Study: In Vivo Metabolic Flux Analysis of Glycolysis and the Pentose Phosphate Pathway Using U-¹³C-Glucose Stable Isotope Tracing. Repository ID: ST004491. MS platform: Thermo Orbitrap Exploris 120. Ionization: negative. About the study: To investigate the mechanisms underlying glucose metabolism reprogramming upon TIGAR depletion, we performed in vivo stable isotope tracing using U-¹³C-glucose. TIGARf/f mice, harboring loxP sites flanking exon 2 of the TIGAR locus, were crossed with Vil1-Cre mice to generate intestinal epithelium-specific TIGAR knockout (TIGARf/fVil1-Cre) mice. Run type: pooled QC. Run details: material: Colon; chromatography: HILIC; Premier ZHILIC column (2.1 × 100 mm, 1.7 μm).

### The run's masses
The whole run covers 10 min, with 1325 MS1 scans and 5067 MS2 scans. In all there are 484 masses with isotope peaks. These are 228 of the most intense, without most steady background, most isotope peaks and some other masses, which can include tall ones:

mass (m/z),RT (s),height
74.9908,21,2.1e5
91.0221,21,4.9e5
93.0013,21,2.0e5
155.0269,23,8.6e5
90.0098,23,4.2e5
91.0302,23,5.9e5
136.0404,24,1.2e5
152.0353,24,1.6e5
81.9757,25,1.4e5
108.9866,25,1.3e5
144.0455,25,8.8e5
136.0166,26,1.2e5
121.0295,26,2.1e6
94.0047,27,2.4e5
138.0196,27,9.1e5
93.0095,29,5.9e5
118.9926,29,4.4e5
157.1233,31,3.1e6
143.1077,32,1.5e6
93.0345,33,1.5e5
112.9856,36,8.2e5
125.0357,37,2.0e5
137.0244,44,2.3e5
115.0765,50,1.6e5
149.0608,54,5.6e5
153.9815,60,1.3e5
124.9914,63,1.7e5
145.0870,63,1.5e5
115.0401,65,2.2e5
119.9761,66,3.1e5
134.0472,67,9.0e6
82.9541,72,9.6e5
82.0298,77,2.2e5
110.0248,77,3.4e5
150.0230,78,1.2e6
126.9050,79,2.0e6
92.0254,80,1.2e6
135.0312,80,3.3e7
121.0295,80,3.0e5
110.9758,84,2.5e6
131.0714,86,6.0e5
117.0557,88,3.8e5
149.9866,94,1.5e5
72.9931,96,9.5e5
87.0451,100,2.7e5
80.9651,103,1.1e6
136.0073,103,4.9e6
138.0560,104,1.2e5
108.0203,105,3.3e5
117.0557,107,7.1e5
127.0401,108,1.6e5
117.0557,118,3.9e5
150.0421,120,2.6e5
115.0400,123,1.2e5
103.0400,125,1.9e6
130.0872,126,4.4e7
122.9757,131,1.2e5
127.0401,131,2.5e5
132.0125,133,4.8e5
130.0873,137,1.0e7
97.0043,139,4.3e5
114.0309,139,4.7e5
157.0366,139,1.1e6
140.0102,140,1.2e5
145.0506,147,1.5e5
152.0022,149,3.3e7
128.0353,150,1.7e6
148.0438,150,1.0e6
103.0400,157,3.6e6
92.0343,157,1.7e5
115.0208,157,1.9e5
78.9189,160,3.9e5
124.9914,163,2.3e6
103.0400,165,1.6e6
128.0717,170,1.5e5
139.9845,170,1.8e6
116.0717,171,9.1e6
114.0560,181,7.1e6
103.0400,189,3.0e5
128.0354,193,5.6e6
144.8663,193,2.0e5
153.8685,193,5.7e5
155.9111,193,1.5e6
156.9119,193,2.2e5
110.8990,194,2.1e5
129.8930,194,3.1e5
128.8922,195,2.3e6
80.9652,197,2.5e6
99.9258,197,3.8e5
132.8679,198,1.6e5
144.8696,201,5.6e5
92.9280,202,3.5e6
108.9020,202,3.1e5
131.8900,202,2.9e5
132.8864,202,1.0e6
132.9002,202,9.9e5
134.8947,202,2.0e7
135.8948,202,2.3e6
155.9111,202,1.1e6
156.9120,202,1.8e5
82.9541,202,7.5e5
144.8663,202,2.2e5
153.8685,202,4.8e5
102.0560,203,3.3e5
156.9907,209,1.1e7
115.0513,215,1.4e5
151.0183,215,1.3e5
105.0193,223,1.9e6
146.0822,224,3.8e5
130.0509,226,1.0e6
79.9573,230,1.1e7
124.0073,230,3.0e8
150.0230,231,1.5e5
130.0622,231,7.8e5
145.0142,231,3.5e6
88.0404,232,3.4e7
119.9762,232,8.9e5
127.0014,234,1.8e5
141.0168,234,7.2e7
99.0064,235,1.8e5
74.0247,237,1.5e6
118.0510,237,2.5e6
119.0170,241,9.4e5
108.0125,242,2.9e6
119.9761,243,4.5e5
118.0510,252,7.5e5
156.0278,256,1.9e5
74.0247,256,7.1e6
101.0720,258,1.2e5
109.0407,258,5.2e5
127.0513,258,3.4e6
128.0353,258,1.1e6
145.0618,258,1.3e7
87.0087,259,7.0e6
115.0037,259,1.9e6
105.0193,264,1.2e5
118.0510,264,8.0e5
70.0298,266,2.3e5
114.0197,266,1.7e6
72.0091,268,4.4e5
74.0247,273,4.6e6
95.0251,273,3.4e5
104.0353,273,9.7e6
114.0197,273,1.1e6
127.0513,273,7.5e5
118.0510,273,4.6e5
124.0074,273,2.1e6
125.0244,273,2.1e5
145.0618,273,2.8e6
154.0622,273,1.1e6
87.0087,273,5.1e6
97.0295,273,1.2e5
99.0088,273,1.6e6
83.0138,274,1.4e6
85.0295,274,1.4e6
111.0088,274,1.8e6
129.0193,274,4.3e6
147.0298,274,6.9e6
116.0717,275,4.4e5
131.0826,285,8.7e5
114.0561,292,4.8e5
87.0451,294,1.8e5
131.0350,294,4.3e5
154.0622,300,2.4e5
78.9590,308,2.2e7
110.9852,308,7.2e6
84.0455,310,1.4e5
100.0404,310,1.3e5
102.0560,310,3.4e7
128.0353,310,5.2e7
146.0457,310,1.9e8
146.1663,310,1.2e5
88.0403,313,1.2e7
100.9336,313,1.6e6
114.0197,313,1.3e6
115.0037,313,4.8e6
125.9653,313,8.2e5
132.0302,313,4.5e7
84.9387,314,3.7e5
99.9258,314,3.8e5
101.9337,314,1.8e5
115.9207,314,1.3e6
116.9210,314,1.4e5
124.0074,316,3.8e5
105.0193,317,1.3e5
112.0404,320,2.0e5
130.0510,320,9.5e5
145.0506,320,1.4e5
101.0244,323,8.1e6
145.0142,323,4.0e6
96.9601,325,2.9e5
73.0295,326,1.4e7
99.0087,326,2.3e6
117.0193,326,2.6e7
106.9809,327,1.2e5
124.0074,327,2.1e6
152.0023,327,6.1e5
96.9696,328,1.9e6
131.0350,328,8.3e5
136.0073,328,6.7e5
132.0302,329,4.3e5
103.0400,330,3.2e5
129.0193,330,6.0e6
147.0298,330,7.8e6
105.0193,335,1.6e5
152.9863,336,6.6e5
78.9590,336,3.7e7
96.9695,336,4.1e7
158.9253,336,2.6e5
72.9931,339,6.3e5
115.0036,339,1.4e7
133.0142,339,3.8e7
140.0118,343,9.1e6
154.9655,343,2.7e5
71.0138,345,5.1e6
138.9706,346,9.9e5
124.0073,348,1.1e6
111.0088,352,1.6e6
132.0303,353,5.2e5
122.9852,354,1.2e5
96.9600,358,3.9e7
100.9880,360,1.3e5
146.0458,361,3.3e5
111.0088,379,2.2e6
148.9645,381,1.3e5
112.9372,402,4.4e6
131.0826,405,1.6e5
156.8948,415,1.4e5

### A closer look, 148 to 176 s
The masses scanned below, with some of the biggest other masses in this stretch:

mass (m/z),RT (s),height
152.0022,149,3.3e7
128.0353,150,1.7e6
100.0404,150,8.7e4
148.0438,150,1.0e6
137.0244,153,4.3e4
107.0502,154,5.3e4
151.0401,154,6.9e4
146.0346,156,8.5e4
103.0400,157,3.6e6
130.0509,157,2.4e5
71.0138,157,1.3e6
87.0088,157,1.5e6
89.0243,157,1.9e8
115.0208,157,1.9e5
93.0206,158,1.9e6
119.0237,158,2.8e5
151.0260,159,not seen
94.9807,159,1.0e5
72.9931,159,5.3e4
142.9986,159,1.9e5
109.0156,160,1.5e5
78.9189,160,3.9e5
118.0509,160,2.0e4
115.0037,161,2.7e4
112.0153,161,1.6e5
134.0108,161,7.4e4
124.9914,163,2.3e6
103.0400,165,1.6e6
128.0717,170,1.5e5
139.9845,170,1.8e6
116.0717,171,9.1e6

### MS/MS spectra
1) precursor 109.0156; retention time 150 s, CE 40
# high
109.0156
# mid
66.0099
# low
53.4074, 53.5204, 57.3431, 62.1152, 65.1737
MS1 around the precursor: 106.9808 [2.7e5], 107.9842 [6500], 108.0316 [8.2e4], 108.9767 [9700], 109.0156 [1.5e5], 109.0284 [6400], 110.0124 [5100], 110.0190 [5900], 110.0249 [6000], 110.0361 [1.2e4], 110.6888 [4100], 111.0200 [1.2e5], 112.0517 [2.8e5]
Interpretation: Precursor loses HNCO to 66.0099. The ion is C3HN4O-. A better scan would help confirm this.

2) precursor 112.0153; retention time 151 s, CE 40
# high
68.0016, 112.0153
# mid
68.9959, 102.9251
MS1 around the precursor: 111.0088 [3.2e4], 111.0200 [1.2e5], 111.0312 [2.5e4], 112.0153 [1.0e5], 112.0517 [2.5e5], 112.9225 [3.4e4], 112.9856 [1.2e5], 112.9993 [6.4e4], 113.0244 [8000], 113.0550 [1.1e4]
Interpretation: Likely formula C3H3N3O2 ([M-H]-, ion C3H2N3O2-). The spectrum may be mixed.
Ranked candidates for C3H3N3O2 [M-H]-:
  0.34 Nitroimidazole, O=[N+]([O-])c1ncc[nH]1
  0.66 other

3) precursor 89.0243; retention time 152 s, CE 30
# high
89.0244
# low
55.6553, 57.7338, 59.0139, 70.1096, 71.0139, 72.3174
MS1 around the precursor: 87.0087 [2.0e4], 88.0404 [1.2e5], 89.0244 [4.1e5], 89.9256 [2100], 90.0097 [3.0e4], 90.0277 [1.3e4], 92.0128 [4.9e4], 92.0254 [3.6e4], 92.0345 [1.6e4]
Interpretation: Precursor loses H2O to 71.0139, CH2O to 59.0139. [M-H]- of C3H6O3; a weak lead is Glyceraldehyde, O=CC(O)CO or something close to it.

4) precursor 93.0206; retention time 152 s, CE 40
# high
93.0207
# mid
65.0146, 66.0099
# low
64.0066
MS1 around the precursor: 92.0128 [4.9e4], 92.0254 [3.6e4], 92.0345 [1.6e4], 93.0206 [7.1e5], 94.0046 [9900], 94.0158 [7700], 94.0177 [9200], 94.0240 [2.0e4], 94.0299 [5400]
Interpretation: Precursor loses HCN to 66.0099. Likely formula C3H2N4 ([M-H]-, ion C3HN4-).

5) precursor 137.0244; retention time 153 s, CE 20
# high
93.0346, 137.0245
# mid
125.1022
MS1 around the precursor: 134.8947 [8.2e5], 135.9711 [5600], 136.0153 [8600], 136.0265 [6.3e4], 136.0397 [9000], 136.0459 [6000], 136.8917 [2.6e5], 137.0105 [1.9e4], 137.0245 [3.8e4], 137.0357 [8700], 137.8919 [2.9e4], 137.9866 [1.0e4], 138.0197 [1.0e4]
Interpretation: Precursor loses CO2 to 93.0346. The ion is C7H5O3-. A better scan would help confirm this. The spectrum may be mixed.

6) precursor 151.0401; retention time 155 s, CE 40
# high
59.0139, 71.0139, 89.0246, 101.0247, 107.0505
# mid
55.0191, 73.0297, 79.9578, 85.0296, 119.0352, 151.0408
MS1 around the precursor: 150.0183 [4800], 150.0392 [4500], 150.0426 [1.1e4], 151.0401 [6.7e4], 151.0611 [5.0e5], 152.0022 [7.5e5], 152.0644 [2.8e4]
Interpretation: Best ion formula, uncertain: C8H7O3-. The spectrum may be mixed.

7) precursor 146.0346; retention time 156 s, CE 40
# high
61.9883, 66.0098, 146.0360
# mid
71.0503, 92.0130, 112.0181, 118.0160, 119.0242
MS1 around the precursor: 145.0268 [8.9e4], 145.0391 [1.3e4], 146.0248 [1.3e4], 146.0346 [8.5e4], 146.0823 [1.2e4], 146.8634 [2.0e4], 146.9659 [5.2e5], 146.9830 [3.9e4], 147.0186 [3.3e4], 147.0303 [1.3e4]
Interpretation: Precursor loses HCN to 119.0242. Formula: undetermined. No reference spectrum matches.

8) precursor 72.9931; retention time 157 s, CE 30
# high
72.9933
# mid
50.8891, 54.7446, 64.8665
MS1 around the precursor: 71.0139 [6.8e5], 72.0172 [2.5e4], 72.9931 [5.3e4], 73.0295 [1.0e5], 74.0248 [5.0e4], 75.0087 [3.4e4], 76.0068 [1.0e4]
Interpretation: The ion is C2HO3-. This ion alone may not settle the call. The spectrum may be mixed.

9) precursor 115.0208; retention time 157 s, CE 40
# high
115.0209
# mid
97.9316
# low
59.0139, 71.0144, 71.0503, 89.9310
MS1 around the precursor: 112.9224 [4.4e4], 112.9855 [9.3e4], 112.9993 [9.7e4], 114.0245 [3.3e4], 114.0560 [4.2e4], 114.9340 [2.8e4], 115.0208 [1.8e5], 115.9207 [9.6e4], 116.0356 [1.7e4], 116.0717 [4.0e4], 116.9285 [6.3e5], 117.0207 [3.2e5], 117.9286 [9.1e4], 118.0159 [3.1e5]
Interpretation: Likely inorganic or metal-containing ion. A better scan would help confirm this.

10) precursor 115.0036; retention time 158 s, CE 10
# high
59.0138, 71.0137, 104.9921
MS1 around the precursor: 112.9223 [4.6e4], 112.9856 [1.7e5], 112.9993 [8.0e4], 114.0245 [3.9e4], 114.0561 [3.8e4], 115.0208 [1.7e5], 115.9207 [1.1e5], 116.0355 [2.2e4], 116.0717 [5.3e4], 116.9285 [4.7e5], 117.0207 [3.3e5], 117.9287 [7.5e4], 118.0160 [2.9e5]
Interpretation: Likely formula C4H4O4 ([M-H]-, ion C4H3O4-).
Ranked candidates for C4H4O4 [M-H]-:
  0.11 3-hydroxyoxolane-2,4-dione, O=C1COC(=O)C1O
  0.09 2-formyloxirane-2-carboxylic acid, O=CC1(C(=O)O)CO1
  0.09 Formylpyruvate, O=CCC(=O)C(=O)O
  0.07 4-hydroxyoxolane-2,3-dione, O=C1OCC(O)C1=O (in silico)
  0.06 Fumaric acid, O=C(O)C=CC(=O)O
  0.58 other

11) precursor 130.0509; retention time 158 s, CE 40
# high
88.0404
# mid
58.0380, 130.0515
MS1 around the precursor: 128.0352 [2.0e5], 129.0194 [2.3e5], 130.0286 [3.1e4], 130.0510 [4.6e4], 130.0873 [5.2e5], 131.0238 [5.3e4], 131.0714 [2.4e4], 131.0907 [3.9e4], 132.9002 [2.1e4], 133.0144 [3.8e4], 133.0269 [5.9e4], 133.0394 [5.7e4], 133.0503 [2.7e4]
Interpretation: Precursor loses C2H2O to 88.0404. [M-H]- of C5H9NO3, probably N-acetylalanine, CC(=O)NC(C)C(=O)O. Likely class: Carboxylic acids and derivatives. The spectrum may be mixed.
Ranked candidates for C5H9NO3 [M-H]-:
  0.78 N-acetylalanine, CC(=O)NC(C)C(=O)O
  0.22 other

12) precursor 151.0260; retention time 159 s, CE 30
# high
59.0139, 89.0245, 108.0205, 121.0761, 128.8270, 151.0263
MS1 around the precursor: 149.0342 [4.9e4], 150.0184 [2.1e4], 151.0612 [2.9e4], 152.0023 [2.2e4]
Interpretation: Precursor loses HNCO to 108.0205. Likely formula C5H4N4O2 ([M-H]-, ion C5H3N4O2-).

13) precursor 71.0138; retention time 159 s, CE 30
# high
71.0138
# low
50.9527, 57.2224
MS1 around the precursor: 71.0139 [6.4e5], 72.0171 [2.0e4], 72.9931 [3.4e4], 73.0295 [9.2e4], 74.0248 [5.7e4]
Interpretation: The ion is C3H3O2-. Possibly formed in the source.

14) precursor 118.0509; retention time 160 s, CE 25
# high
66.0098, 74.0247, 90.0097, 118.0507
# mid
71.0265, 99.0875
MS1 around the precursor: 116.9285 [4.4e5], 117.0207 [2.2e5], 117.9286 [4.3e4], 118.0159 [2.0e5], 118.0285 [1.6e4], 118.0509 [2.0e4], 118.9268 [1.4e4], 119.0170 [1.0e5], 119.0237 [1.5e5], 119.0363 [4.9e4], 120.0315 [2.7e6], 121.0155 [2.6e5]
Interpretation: The ion is C4H8NO3-. The spectrum may be mixed.

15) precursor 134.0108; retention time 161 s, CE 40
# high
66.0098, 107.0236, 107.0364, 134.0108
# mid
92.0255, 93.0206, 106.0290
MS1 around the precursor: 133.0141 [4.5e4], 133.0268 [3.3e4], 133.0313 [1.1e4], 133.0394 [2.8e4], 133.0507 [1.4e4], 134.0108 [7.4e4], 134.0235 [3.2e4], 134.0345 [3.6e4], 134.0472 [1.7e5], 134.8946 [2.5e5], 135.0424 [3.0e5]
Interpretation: Formula: undetermined. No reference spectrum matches. The spectrum may be mixed.

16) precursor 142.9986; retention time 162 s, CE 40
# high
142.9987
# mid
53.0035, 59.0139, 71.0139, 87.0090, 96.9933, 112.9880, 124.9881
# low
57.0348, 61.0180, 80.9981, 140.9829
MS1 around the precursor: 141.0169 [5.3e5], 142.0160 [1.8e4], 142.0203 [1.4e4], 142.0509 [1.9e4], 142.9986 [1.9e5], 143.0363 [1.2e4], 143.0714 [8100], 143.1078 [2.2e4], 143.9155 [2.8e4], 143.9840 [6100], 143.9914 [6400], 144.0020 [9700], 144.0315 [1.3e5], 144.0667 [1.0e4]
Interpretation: The ion is C5H3O5-.

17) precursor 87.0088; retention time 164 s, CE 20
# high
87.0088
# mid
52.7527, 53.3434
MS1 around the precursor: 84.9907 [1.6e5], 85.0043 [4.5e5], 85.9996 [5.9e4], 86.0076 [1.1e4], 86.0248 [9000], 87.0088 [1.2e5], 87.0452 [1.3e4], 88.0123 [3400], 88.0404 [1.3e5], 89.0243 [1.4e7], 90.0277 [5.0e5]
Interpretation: The ion is C3H3O3-. A better scan would help confirm this.

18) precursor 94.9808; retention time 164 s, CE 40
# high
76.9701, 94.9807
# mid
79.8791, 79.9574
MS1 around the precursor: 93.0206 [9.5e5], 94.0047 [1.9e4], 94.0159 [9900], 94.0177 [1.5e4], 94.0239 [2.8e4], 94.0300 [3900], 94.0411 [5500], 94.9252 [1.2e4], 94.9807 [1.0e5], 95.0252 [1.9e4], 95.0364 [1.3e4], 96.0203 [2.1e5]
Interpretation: Precursor loses H2O to 76.9701. Likely formula CH4O3S ([M-H]-, ion CH3O3S-).
Ranked candidates for CH4O3S [M-H]-:
  0.35 Methanesulfonic acid, CS(=O)(=O)O
  0.08 C=S(=O)(O)O
  0.03 methanesulfinoperoxoic acid, CS(=O)OO
  0.54 other

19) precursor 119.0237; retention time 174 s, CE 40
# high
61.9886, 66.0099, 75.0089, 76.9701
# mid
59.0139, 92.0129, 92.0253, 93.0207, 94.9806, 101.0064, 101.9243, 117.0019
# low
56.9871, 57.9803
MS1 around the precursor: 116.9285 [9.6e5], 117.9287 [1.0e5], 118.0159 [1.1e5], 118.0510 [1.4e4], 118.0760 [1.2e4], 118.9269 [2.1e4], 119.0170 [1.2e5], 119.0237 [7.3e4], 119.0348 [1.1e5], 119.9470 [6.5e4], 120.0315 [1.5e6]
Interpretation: By mass alone: 75.0089 C2H3O3-, 59.0139 C2H3O2-. Formula: undetermined. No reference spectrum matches. The spectrum may be mixed.

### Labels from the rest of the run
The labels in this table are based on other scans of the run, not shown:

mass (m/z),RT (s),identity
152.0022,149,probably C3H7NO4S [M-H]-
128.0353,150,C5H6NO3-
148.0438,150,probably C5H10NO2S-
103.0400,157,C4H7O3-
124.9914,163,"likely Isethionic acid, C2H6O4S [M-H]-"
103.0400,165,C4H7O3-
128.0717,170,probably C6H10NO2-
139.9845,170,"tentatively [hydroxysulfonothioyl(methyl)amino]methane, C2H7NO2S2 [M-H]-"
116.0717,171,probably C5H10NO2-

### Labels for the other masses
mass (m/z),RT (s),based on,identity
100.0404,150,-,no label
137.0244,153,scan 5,probably C7H5O3- (the spectrum may be mixed)
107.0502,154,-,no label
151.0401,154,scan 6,tentatively C8H7O3- (the spectrum may be mixed)
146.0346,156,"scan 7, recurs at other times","no label (perhaps background, or a peak's tail)"
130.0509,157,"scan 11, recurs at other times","likely N-acetylalanine, C5H9NO3 [M-H]- (the spectrum may be mixed) (perhaps background, or a peak's tail)"
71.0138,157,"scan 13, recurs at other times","probably C3H3O2- (perhaps background, or a peak's tail)"
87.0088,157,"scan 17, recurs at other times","probably C3H3O3- (perhaps background, or a peak's tail)"
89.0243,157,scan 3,"tentatively Glyceraldehyde or an isomer, C3H6O3 [M-H]-"
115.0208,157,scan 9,probably an inorganic or metal-containing ion
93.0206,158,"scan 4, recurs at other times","probably C3H2N4 [M-H]- (perhaps background, or a peak's tail)"
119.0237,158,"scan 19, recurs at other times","no label (perhaps background, or a peak's tail)"
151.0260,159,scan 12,"probably C5H4N4O2 [M-H]- (not in the survey scan, so doubtful)"
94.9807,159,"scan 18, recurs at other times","probably CH4O3S [M-H]- (perhaps background, or a peak's tail)"
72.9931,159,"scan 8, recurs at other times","probably C2HO3- (the spectrum may be mixed) (perhaps background, or a peak's tail)"
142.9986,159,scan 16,C5H3O5-
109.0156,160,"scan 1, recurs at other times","probably C3HN4O- (perhaps background, or a peak's tail)"
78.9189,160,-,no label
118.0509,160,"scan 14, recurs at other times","probably C4H8NO3- (the spectrum may be mixed) (perhaps background, or a peak's tail)"
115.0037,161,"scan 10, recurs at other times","probably C4H4O4 [M-H]- (perhaps background, or a peak's tail)"
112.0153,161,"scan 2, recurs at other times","probably C3H3N3O2 [M-H]- (the spectrum may be mixed) (perhaps background, or a peak's tail)"
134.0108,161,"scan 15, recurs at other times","no label (perhaps background, or a peak's tail)"